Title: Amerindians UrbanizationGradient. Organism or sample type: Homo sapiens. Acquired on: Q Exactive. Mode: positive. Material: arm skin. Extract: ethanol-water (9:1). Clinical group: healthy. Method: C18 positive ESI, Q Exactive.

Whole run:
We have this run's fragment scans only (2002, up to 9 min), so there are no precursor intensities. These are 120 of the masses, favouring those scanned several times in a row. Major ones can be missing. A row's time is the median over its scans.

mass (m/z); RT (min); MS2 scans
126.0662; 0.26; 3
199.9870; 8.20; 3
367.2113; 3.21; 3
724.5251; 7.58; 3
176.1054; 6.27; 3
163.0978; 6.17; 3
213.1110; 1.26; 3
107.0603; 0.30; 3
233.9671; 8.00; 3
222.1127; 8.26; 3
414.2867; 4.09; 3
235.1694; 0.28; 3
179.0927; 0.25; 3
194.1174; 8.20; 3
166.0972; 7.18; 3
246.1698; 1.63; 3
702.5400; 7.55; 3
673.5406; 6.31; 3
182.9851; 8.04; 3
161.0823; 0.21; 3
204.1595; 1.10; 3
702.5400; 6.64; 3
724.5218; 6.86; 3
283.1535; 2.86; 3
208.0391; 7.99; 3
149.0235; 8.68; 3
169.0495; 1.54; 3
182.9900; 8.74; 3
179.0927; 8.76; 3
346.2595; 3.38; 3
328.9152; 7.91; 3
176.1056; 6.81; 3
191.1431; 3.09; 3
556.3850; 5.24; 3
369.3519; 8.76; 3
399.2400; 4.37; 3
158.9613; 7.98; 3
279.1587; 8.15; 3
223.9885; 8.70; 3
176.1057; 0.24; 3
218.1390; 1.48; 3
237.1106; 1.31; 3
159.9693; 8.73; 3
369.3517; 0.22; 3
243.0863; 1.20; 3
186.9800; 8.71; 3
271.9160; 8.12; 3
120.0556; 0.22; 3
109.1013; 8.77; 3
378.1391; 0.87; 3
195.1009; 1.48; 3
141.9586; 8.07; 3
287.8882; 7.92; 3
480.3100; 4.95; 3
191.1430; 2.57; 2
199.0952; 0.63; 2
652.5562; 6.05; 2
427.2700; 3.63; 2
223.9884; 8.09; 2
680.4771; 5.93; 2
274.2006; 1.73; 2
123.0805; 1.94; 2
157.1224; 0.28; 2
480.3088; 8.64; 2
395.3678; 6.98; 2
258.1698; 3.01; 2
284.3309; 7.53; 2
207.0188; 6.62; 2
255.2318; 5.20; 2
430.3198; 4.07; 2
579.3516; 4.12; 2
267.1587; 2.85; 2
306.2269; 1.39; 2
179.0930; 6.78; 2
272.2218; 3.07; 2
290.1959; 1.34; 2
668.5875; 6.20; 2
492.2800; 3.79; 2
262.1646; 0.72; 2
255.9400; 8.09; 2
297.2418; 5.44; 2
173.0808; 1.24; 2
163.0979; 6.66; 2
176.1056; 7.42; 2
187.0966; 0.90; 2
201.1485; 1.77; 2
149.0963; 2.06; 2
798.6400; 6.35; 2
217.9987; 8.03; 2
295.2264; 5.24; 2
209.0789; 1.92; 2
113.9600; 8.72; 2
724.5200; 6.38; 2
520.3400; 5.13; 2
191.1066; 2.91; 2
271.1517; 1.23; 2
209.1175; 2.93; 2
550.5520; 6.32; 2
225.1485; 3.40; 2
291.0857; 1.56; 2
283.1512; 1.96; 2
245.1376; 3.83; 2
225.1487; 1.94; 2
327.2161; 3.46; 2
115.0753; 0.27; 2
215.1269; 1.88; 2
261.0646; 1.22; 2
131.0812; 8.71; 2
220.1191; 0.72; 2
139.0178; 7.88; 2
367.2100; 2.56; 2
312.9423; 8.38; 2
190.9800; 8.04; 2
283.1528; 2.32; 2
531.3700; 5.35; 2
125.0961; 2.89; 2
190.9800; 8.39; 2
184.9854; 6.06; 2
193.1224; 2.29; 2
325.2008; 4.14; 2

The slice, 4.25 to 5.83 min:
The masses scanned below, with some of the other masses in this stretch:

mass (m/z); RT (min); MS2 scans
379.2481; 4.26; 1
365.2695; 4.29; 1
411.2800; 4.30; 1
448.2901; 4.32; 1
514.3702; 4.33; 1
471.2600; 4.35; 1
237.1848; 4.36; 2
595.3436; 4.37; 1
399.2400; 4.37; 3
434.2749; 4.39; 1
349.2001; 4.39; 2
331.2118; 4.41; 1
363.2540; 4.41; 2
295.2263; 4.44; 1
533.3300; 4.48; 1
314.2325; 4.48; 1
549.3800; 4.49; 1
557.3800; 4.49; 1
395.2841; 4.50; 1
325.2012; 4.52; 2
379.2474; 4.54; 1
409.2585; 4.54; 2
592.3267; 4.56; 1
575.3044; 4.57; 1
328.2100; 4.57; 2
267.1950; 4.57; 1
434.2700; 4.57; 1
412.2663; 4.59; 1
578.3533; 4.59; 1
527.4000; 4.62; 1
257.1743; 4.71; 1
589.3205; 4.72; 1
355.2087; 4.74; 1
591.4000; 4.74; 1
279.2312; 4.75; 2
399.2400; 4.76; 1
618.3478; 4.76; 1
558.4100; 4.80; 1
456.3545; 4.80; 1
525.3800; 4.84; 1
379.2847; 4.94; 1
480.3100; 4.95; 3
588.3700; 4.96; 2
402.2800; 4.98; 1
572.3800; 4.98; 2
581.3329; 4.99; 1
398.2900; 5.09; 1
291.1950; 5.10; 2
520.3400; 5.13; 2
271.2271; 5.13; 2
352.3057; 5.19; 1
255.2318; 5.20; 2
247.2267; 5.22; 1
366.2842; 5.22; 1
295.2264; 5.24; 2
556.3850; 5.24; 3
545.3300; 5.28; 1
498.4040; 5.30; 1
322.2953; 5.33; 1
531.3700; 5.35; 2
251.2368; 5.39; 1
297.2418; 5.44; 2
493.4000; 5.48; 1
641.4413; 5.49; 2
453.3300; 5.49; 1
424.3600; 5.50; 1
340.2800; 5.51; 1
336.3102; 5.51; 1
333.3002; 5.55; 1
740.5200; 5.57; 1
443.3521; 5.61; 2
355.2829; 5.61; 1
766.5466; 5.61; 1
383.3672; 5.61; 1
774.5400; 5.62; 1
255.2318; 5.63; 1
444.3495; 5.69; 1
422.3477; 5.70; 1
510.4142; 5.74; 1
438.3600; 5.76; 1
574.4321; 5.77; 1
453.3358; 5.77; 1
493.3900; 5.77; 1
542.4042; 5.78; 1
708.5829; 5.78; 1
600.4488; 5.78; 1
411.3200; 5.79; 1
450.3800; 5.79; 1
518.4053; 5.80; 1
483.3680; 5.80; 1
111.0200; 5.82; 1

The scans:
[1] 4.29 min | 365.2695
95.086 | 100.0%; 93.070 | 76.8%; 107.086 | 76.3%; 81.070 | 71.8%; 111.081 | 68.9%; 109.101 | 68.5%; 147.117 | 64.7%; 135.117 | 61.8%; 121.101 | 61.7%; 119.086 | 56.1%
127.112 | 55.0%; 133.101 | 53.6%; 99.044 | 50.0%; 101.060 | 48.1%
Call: Ion formula probably C22H37O4+. This scan alone may not settle the call. Confidence 0.72.
Fragment ions: 81.070 C6H9+ | 93.070 C7H9+ | 95.086 C7H11+ | 99.044 C5H7O2+ | 101.060 C5H9O2+ | 107.086 C8H11+ | 109.101 C8H13+ | 111.081 C7H11O+ | 119.086 C9H11+ | 127.112 C8H15O+ | 135.117 C10H15+ | 147.117 C11H15+

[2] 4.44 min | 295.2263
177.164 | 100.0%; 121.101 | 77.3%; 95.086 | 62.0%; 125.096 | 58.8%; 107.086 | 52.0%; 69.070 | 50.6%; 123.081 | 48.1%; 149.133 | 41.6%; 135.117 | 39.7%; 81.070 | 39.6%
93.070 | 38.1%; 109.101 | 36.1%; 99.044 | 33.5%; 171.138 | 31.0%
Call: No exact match. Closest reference: FA 18:3;O2 ([M+H-H2O]+ 293.2111), shifted by +2.0157 (+H2). 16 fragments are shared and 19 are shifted. Ion formula C18H31O3+. Treat the relationship as a lead only.
Fragment ions: 69.070 C5H9+ | 81.070 C6H9+ | 93.070 C7H9+ | 95.086 C7H11+ | 107.086 C8H11+ | 109.101 C8H13+ | 135.117 C10H15+ | 149.133 C11H17+

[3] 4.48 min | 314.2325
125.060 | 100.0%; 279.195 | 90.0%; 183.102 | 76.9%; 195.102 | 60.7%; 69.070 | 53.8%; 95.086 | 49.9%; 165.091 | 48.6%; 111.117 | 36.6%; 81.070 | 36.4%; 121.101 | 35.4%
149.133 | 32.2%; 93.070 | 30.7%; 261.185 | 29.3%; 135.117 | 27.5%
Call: C17H32NO4+; most likely C17H28O4 as [M+NH4]+. No structure assigned. Confidence 0.98.
Fragment ions: 69.070 C5H9+ | 81.070 C6H9+ | 93.070 C7H9+ | 95.086 C7H11+ | 111.117 C8H15+ | 125.060 C7H9O2+ | 135.117 C10H15+ | 149.133 C11H17+ | 165.091 C10H13O2+ | 183.102 C10H15O3+ | 261.185 C17H25O2+ loss of 2 H2O + NH3 | 279.195 C17H27O3+ loss of H2O + NH3

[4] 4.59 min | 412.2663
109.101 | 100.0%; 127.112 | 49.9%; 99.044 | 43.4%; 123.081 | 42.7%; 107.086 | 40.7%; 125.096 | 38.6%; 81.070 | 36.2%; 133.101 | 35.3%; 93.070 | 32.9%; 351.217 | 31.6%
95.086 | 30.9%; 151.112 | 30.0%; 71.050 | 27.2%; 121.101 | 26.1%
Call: Ion formula probably C20H39NNaO6+. Another ion of the same compound would help confirm this. Confidence 0.72.
Fragment ions: 71.050 C4H7O+ | 81.070 C6H9+ | 93.070 C7H9+ | 95.086 C7H11+ | 99.044 C5H7O2+ | 107.086 C8H11+ | 109.101 C8H13+ | 127.112 C8H15O+ | 151.112 C10H15O+

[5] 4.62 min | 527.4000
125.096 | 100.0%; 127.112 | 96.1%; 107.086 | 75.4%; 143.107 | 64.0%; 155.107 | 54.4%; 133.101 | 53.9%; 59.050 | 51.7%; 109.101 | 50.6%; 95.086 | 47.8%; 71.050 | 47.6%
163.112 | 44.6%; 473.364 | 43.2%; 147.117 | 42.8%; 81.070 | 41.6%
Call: Small ions: 163.112 C11H15O+, 155.107 C9H15O2+, 147.117 C11H15+, 143.107 C8H15O2+, 109.101 C8H13+, 107.086 C8H11+, 95.086 C7H11+, 81.070 C6H9+, 71.050 C4H7O+, 59.050 C3H7O+.

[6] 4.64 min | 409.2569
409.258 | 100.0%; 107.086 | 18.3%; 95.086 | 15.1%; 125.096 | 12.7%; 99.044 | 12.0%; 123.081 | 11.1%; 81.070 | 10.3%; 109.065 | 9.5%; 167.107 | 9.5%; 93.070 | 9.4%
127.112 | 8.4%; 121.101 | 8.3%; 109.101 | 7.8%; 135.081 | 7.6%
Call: Composition C21H38NaO6+; not identified further. Another ion of the same compound would help confirm this. Confidence 0.91.
Fragment ions: 81.070 C6H9+ | 93.070 C7H9+ | 95.086 C7H11+ | 99.044 C5H7O2+ | 107.086 C8H11+ | 109.065 C7H9O+ | 109.101 C8H13+ | 127.112 C8H15O+ | 135.081 C9H11O+ | 167.107 C10H15O2+ | 409.258 C21H38NaO6+ (precursor)

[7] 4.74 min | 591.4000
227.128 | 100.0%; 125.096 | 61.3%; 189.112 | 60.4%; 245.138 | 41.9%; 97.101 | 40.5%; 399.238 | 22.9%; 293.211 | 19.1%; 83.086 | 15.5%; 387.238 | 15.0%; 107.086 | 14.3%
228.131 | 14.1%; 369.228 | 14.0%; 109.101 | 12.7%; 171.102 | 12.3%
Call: Small ions: 109.101 C8H13+, 107.086 C8H11+, 97.101 C7H13+, 83.086 C6H11+.

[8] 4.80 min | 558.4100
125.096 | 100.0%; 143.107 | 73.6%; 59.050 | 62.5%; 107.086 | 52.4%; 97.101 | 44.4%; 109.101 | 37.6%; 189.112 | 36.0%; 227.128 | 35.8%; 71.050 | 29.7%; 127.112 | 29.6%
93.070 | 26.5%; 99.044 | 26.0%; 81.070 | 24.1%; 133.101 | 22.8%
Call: Small ions: 143.107 C8H15O2+, 127.112 C8H15O+, 109.101 C8H13+, 107.086 C8H11+, 97.101 C7H13+, 93.070 C7H9+, 81.070 C6H9+, 71.050 C4H7O+, 59.050 C3H7O+.

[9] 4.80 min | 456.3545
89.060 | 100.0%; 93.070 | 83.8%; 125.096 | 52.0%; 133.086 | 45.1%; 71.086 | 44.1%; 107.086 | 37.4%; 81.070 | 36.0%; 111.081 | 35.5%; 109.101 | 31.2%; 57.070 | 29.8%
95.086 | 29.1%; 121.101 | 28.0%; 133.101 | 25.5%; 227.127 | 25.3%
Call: Small ions: 111.081 C7H11O+, 109.101 C8H13+, 107.086 C8H11+, 95.086 C7H11+, 93.070 C7H9+, 89.060 C4H9O2+, 81.070 C6H9+, 71.086 C5H11+, 57.070 C4H9+. Often a marker: 89.060 (polyethylene glycol unit); isomers are possible.

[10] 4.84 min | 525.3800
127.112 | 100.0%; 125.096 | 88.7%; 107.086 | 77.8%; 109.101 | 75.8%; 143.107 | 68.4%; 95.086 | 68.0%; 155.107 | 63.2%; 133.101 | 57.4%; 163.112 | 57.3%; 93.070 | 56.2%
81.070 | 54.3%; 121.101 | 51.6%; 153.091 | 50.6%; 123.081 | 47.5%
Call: C30H53O7+; most likely C30H52O7 as [M+H]+. No structure assigned. Confidence 0.91. Class: Prenol lipids.
Fragment ions: 81.070 C6H9+ | 93.070 C7H9+ | 95.086 C7H11+ | 107.086 C8H11+ | 109.101 C8H13+ | 127.112 C8H15O+ | 143.107 C8H15O2+ | 153.091 C9H13O2+ | 155.107 C9H15O2+ | 163.112 C11H15O+

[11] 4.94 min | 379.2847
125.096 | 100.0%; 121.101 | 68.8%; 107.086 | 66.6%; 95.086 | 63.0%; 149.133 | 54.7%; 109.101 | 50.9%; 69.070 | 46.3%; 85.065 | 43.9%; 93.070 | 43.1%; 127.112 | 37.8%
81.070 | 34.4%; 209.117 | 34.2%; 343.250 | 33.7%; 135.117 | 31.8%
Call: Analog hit: Sterebin A | CC(=O)C=CC1C(C)(O)C(O)C(O)C2C(C)(C)CCCC21C | [M+H]+ | delta +68.0626 | +C5H8. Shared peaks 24, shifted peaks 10. Formula C23H38O4, [M+H]+. The link is tentative.
Fragment ions: 69.070 C5H9+ | 81.070 C6H9+ | 85.065 C5H9O+ | 93.070 C7H9+ | 95.086 C7H11+ | 107.086 C8H11+ | 109.101 C8H13+ | 127.112 C8H15O+ | 135.117 C10H15+ | 149.133 C11H17+

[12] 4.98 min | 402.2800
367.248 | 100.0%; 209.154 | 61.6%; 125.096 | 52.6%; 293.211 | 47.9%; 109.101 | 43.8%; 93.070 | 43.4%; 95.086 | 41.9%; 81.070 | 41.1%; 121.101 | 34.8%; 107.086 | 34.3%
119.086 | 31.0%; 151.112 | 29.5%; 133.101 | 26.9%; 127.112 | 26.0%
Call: Small ions: 151.112 C10H15O+, 127.112 C8H15O+, 119.086 C9H11+, 109.101 C8H13+, 107.086 C8H11+, 95.086 C7H11+, 93.070 C7H9+, 81.070 C6H9+.

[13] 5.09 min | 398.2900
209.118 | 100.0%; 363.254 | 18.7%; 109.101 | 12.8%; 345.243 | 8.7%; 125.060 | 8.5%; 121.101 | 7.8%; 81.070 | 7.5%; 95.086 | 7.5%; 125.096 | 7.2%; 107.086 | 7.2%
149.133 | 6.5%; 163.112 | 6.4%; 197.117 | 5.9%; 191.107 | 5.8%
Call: C22H40NO5+; most likely C22H36O5 as [M+NH4]+. No structure assigned. Confidence 0.95.
Fragment ions: 81.070 C6H9+ | 95.086 C7H11+ | 107.086 C8H11+ | 109.101 C8H13+ | 125.060 C7H9O2+ | 149.133 C11H17+ | 163.112 C11H15O+ | 191.107 C12H15O2+ | 197.117 C11H17O3+ | 209.118 C12H17O3+ | 345.243 C22H33O3+ loss of 2 H2O + NH3 | 363.254 C22H35O4+ loss of H2O + NH3

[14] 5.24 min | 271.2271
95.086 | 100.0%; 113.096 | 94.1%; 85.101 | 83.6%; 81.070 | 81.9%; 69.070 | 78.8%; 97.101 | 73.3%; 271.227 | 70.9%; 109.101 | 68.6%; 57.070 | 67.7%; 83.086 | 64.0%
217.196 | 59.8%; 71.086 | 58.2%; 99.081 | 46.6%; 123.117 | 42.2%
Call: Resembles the [M+H]+ spectrum of FA 18:1;O2 (m/z 315.2530); the precursor differs by -C2H4O. 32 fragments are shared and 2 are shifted. That gives C16H30O3 ([M+H]+). The formula is firmer than the structure.
Fragment ions: 57.070 C4H9+ | 69.070 C5H9+ | 71.086 C5H11+ | 81.070 C6H9+ | 83.086 C6H11+ | 85.101 C6H13+ | 95.086 C7H11+ | 97.101 C7H13+ | 99.081 C6H11O+ | 109.101 C8H13+ | 113.096 C7H13O+ | 123.117 C9H15+ | 217.196 C16H25+ loss of 3 H2O | 271.227 C16H31O3+ (precursor)

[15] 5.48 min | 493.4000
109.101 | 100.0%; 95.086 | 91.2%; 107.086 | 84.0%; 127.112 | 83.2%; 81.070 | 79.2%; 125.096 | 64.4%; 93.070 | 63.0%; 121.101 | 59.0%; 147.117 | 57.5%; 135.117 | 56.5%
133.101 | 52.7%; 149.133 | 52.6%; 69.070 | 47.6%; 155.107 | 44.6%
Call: Ion formula probably C29H53N2O4+. Another ion of the same compound would help confirm this. Confidence 0.64.
Fragment ions: 69.070 C5H9+ | 81.070 C6H9+ | 93.070 C7H9+ | 95.086 C7H11+ | 107.086 C8H11+ | 109.101 C8H13+ | 127.112 C8H15O+ | 135.117 C10H15+ | 147.117 C11H15+ | 149.133 C11H17+ | 155.107 C9H15O2+

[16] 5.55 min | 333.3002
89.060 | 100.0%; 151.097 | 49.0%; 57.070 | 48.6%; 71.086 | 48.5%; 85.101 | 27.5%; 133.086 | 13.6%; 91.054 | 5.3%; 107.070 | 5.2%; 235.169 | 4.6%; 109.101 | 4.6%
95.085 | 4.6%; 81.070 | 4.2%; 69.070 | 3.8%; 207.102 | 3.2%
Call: Tentatively 2-[2-(2-tridecoxyethoxy)ethoxy]ethanol, CCCCCCCCCCCCCOCCOCCOCCO or a related isomer (C19H40O4, [M+H]+). Confidence 0.63. Class: Organooxygen compounds.
Fragment ions: 57.070 C4H9+ | 71.086 C5H11+ | 81.070 C6H9+ | 85.101 C6H13+ | 91.054 C7H7+ | 95.085 C7H11+ | 107.070 C4H11O3+ | 109.101 C8H13+ | 151.097 C6H15O4+

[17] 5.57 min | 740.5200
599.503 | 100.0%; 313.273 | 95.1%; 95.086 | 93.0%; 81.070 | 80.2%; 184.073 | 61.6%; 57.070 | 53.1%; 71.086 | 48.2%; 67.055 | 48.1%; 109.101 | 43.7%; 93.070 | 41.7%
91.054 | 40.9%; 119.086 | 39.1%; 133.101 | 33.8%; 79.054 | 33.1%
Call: Composition C41H75NO8P+; not identified further. Confidence 1.00. Class: Glycerophospholipids.
Fragment ions: 57.070 C4H9+ | 67.055 C5H7+ | 71.086 C5H11+ | 79.054 C6H7+ | 81.070 C6H9+ | 91.054 C7H7+ | 93.070 C7H9+ | 95.086 C7H11+ | 109.101 C8H13+ | 119.086 C9H11+ | 184.073 C5H15NO4P+ | 313.273 C19H37O3+ | 599.503 C39H67O4+

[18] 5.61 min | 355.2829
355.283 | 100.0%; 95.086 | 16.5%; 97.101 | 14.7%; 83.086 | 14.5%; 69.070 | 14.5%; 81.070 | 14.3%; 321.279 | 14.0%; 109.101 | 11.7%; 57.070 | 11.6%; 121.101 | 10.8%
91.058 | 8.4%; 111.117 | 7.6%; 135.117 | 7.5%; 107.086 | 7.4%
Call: Comes out with scan 16, and the two masses fit one molecule, C19H40O4, as [M+H]+ there and [M+Na]+ here. From this scan alone: C21H38O4, [M+H]+: MG 18:2 or an isomer (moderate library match). Class: monoacylglycerol.
Fragment ions: 57.070 C4H9+ | 69.070 C5H9+ | 81.070 C6H9+ | 83.086 C6H11+ | 95.086 C7H11+ | 97.101 C7H13+ | 107.086 C8H11+ | 109.101 C8H13+ | 135.117 C10H15+ | 355.283 C21H39O4+ (precursor)

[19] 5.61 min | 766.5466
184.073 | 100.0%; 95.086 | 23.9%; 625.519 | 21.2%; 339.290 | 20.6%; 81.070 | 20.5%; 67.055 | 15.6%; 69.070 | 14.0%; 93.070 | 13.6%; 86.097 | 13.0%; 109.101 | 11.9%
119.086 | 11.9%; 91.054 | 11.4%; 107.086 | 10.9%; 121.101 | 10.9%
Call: Small ions: 119.086 C9H11+, 109.101 C8H13+, 107.086 C8H11+, 95.086 C7H11+, 93.070 C7H9+, 91.054 C7H7+, 86.097 C5H12N+, 81.070 C6H9+, 69.070 C5H9+, 67.055 C5H7+.

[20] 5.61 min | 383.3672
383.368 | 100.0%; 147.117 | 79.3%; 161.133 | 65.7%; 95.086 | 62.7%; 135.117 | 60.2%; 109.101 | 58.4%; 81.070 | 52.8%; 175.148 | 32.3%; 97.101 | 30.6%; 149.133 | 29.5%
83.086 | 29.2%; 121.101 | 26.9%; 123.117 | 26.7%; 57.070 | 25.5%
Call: Composition C28H47+; not identified further. Confidence 1.00. Class: Steroids and steroid derivatives.
Candidates, with the chance of each: Campesterol, CC(C)C(C)CCC(C)C1CCC2C3CC=C4CC(O)CCC4(C)C3CCC12C as [M+H-H2O]+, p=26% | 6alpha-hydroxycampestanol, CC(C)C(C)CCC(C)C1CCC2C3CC(O)C4CC(O)CCC4(C)C3CCC12C as [M+H-2H2O]+, p=4% | not listed, p=70%
Fragment ions: 57.070 C4H9+ | 81.070 C6H9+ | 83.086 C6H11+ | 95.086 C7H11+ | 97.101 C7H13+ | 109.101 C8H13+ | 123.117 C9H15+ | 135.117 C10H15+ | 147.117 C11H15+ | 149.133 C11H17+ | 161.133 C12H17+ | 175.148 C13H19+ | 383.368 C28H47+ (precursor)

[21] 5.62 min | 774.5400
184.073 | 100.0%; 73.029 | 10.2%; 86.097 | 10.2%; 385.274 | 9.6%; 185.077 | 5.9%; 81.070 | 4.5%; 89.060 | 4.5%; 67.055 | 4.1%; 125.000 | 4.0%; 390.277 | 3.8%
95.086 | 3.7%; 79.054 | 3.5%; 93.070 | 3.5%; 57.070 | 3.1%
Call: Composition C45H77NO7P+; not identified further. Confidence 0.98. Class: Glycerophospholipids.
Fragment ions: 67.055 C5H7+ | 73.029 C3H5O2+ | 81.070 C6H9+ | 86.097 C5H12N+ | 125.000 C2H6O4P+ | 184.073 C5H15NO4P+ | 385.274 C25H37O3+

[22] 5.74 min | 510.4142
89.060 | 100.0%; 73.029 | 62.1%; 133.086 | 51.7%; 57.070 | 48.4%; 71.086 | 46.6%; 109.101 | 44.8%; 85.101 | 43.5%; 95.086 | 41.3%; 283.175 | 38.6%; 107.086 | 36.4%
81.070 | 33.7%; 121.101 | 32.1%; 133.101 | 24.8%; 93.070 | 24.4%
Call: C30H56NO5+; most likely C30H52O5 as [M+NH4]+. No structure assigned. Confidence 0.86.
Fragment ions: 57.070 C4H9+ | 71.086 C5H11+ | 73.029 C3H5O2+ | 81.070 C6H9+ | 85.101 C6H13+ | 93.070 C7H9+ | 95.086 C7H11+ | 107.086 C8H11+ | 109.101 C8H13+

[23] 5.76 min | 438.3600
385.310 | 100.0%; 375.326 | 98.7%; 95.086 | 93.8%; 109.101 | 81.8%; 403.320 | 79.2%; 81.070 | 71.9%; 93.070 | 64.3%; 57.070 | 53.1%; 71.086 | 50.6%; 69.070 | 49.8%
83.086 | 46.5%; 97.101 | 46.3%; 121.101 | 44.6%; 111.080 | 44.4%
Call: C26H48NO4+; most likely C26H44O4 as [M+NH4]+. No structure assigned. This scan alone may not settle the call. Confidence 0.89.
Fragment ions: 57.070 C4H9+ | 69.070 C5H9+ | 71.086 C5H11+ | 81.070 C6H9+ | 83.086 C6H11+ | 93.070 C7H9+ | 95.086 C7H11+ | 97.101 C7H13+ | 109.101 C8H13+ | 111.080 C7H11O+ | 375.326 C25H43O2+ loss of CH5NO2 | 385.310 C26H41O2+ loss of 2 H2O + NH3 | 403.320 C26H43O3+ loss of H2O + NH3

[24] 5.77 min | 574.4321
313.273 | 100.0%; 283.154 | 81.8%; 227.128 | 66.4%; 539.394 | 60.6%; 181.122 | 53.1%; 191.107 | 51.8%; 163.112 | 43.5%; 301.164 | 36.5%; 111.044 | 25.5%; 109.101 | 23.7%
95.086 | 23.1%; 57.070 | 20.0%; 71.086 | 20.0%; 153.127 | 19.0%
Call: Ion formula probably C31H60NO8+.
Fragment ions: 57.070 C4H9+ | 71.086 C5H11+ | 95.086 C7H11+ | 109.101 C8H13+ | 111.044 C6H7O2+ | 153.127 C10H17O+ | 163.112 C11H15O+ | 181.122 C11H17O2+ | 191.107 C12H15O2+ | 227.128 C12H19O4+ | 283.154 C15H23O5+ | 301.164 C15H25O6+ | 313.273 C19H37O3+ | 539.394 C31H55O7+ loss of H2O + NH3

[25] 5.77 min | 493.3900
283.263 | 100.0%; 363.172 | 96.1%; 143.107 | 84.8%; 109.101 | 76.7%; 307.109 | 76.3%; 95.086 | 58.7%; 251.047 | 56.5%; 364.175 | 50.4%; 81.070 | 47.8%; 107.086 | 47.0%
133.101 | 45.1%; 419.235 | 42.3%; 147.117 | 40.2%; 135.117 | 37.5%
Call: C30H53O5+; most likely C30H52O5 as [M+H]+. No structure assigned. Confidence 0.80. Class: Prenol lipids. This scan alone may not settle the call.
Fragment ions: 81.070 C6H9+ | 95.086 C7H11+ | 107.086 C8H11+ | 109.101 C8H13+ | 135.117 C10H15+ | 143.107 C8H15O2+ | 147.117 C11H15+ | 283.263 C18H35O2+

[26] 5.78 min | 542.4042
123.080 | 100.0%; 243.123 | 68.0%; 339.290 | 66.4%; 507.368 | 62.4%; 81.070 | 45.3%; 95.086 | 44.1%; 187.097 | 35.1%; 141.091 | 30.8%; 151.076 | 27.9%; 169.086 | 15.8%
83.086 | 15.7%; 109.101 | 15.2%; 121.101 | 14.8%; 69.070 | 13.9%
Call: Ion formula probably C30H56NO7+.
Fragment ions: 69.070 C5H9+ | 81.070 C6H9+ | 83.086 C6H11+ | 95.086 C7H11+ | 109.101 C8H13+ | 141.091 C8H13O2+ | 151.076 C9H11O2+ | 169.086 C9H13O3+ | 187.097 C9H15O4+ | 243.123 C12H19O5+ | 339.290 C21H39O3+ | 507.368 C30H51O6+ loss of H2O + NH3

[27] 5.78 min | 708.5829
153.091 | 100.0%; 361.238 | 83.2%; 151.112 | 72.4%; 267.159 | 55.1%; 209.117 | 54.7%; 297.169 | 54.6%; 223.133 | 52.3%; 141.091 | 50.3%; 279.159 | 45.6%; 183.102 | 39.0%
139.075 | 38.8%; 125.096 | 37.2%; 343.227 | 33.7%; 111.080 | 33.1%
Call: Unassigned.

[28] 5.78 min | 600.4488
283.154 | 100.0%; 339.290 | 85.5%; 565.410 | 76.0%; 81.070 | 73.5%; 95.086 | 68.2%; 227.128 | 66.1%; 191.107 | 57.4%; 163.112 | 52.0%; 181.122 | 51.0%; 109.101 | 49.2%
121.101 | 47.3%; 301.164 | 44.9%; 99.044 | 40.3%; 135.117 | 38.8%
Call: Ion formula probably C33H62NO8+.
Fragment ions: 81.070 C6H9+ | 95.086 C7H11+ | 99.044 C5H7O2+ | 109.101 C8H13+ | 135.117 C10H15+ | 163.112 C11H15O+ | 181.122 C11H17O2+ | 191.107 C12H15O2+ | 227.128 C12H19O4+ | 283.154 C15H23O5+ | 301.164 C15H25O6+ | 339.290 C21H39O3+ | 565.410 C33H57O7+ loss of H2O + NH3

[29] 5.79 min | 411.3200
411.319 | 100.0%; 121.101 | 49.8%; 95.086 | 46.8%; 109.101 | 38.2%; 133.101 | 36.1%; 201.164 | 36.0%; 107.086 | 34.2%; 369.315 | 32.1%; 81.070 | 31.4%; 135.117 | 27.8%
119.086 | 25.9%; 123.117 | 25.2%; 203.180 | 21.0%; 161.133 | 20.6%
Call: Small ions: 161.133 C12H17+, 135.117 C10H15+, 123.117 C9H15+, 119.086 C9H11+, 109.101 C8H13+, 107.086 C8H11+, 95.086 C7H11+, 81.070 C6H9+.

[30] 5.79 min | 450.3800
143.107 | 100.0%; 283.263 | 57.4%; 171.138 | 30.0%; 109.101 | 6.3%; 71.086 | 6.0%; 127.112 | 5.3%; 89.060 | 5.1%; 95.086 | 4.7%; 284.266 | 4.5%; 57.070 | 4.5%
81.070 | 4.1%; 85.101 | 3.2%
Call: Ion formula probably C24H52NO6+. Confidence 0.59.
Candidates for C24H48O6 [M+NH4]+, with the chance of each: 2-[2-[2-(2-decoxyethoxy)ethoxy]ethoxy]ethyl hexanoate, CCCCCCCCCCOCCOCCOCCOCCOC(=O)CCCCC, p=38% | not listed, p=62%
Fragment ions: 57.070 C4H9+ | 71.086 C5H11+ | 81.070 C6H9+ | 95.086 C7H11+ | 109.101 C8H13+ | 127.112 C8H15O+ | 143.107 C8H15O2+ | 171.138 C10H19O2+

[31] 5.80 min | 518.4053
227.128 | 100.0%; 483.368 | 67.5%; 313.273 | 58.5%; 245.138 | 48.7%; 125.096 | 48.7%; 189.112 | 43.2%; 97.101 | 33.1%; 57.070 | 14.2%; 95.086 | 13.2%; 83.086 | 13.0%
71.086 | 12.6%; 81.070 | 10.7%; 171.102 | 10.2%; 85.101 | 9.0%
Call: Ion formula probably C28H56NO7+.
Fragment ions: 57.070 C4H9+ | 71.086 C5H11+ | 81.070 C6H9+ | 83.086 C6H11+ | 85.101 C6H13+ | 95.086 C7H11+ | 97.101 C7H13+ | 171.102 C9H15O3+ | 189.112 C9H17O4+ | 227.128 C12H19O4+ | 245.138 C12H21O5+ | 313.273 C19H37O3+ | 483.368 C28H51O6+ loss of H2O + NH3

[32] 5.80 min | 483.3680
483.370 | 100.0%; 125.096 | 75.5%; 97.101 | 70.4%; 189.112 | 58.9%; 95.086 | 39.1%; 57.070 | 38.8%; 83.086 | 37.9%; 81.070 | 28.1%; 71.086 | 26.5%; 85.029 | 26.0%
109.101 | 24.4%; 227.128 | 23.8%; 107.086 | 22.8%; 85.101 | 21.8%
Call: Ion formula probably C28H51O6+. May be an in-source fragment. Confidence 0.88.
Fragment ions: 57.070 C4H9+ | 71.086 C5H11+ | 81.070 C6H9+ | 83.086 C6H11+ | 85.029 C4H5O2+ | 85.101 C6H13+ | 95.086 C7H11+ | 97.101 C7H13+ | 107.086 C8H11+ | 109.101 C8H13+ | 189.112 C9H17O4+ | 227.128 C12H19O4+ | 483.370 C28H51O6+ (precursor)

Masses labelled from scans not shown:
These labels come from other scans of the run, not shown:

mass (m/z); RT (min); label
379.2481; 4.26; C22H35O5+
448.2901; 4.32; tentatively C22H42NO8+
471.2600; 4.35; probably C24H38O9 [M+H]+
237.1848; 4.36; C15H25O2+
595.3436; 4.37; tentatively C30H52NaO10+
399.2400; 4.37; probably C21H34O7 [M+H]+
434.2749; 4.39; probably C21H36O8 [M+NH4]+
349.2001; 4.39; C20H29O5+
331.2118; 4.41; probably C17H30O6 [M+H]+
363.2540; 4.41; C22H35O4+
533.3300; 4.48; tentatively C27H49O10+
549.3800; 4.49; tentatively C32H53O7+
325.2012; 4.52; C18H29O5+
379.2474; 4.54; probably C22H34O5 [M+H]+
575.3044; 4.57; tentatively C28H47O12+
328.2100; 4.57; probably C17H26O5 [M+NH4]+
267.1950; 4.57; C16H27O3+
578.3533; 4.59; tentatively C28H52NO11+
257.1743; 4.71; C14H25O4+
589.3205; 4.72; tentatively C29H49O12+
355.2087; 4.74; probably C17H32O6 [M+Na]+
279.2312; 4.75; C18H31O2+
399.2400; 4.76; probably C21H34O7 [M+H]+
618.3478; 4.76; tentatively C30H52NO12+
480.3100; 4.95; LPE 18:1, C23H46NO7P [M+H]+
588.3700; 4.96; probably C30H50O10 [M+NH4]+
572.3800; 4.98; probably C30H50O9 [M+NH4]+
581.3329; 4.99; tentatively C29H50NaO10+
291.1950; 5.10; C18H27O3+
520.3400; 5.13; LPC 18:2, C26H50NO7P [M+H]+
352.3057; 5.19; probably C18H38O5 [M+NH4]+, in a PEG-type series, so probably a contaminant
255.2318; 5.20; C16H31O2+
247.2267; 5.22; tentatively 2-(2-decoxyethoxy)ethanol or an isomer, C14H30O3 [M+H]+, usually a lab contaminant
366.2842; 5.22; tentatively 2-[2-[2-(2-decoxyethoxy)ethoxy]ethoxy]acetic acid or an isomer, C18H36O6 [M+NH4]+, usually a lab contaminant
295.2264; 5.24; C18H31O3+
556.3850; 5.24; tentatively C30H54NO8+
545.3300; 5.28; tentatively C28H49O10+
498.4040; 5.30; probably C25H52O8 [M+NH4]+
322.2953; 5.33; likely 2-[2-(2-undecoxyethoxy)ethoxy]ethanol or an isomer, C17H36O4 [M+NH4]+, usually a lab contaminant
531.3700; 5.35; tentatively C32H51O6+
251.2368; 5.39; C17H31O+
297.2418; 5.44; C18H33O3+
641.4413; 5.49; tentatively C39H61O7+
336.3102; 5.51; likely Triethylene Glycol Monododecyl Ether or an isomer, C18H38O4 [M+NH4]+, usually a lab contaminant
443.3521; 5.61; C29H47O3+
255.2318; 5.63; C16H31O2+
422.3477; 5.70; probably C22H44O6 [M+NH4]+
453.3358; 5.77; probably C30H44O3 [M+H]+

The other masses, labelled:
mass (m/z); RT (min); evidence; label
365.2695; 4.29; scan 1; tentatively C22H37O4+
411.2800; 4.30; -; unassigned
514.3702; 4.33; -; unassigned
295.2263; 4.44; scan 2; C18H31O3+
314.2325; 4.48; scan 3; probably C17H28O4 [M+NH4]+
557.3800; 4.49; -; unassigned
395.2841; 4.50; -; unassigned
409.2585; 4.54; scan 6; probably C21H38NaO6+
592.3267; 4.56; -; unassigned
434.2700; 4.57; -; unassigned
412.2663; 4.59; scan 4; tentatively C20H39NNaO6+
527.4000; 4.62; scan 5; unassigned
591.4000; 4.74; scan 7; unassigned
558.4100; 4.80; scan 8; unassigned
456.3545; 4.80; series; likely a PEG-type polymer or detergent, in a series 44.026 Da apart in neutral mass
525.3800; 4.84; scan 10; probably C30H52O7 [M+H]+
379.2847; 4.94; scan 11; probably C23H38O4 [M+H]+
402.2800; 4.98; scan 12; unassigned
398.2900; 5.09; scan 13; probably C22H36O5 [M+NH4]+
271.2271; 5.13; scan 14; probably C16H30O3 [M+H]+
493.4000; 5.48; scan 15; tentatively C29H53N2O4+
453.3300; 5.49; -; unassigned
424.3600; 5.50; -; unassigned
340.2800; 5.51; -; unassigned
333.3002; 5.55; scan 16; tentatively 2-[2-(2-tridecoxyethoxy)ethoxy]ethanol or an isomer, C19H40O4 [M+H]+, usually a lab contaminant
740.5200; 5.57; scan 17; C41H75NO8P+
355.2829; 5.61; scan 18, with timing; tentatively MG 18:2 or an isomer, C21H38O4 [M+H]+, though it may just be [M+Na]+ of the molecule that gives 333.3002 (tentatively 2-[2-(2-tridecoxyethoxy)ethoxy]ethanol or an isomer), usually a lab contaminant
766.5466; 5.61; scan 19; unassigned
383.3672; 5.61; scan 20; C28H47+
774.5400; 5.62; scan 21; C45H77NO7P+
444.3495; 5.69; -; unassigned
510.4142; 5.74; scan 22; probably C30H52O5 [M+NH4]+
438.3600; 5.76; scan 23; probably C26H44O4 [M+NH4]+
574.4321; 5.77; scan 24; tentatively C31H60NO8+
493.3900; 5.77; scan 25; probably C30H52O5 [M+H]+
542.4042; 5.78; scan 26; tentatively C30H56NO7+
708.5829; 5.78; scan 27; unassigned
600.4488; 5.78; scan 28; tentatively C33H62NO8+
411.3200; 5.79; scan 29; unassigned
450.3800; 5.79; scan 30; tentatively C24H52NO6+
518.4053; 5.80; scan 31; tentatively C28H56NO7+
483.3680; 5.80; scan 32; tentatively C28H51O6+
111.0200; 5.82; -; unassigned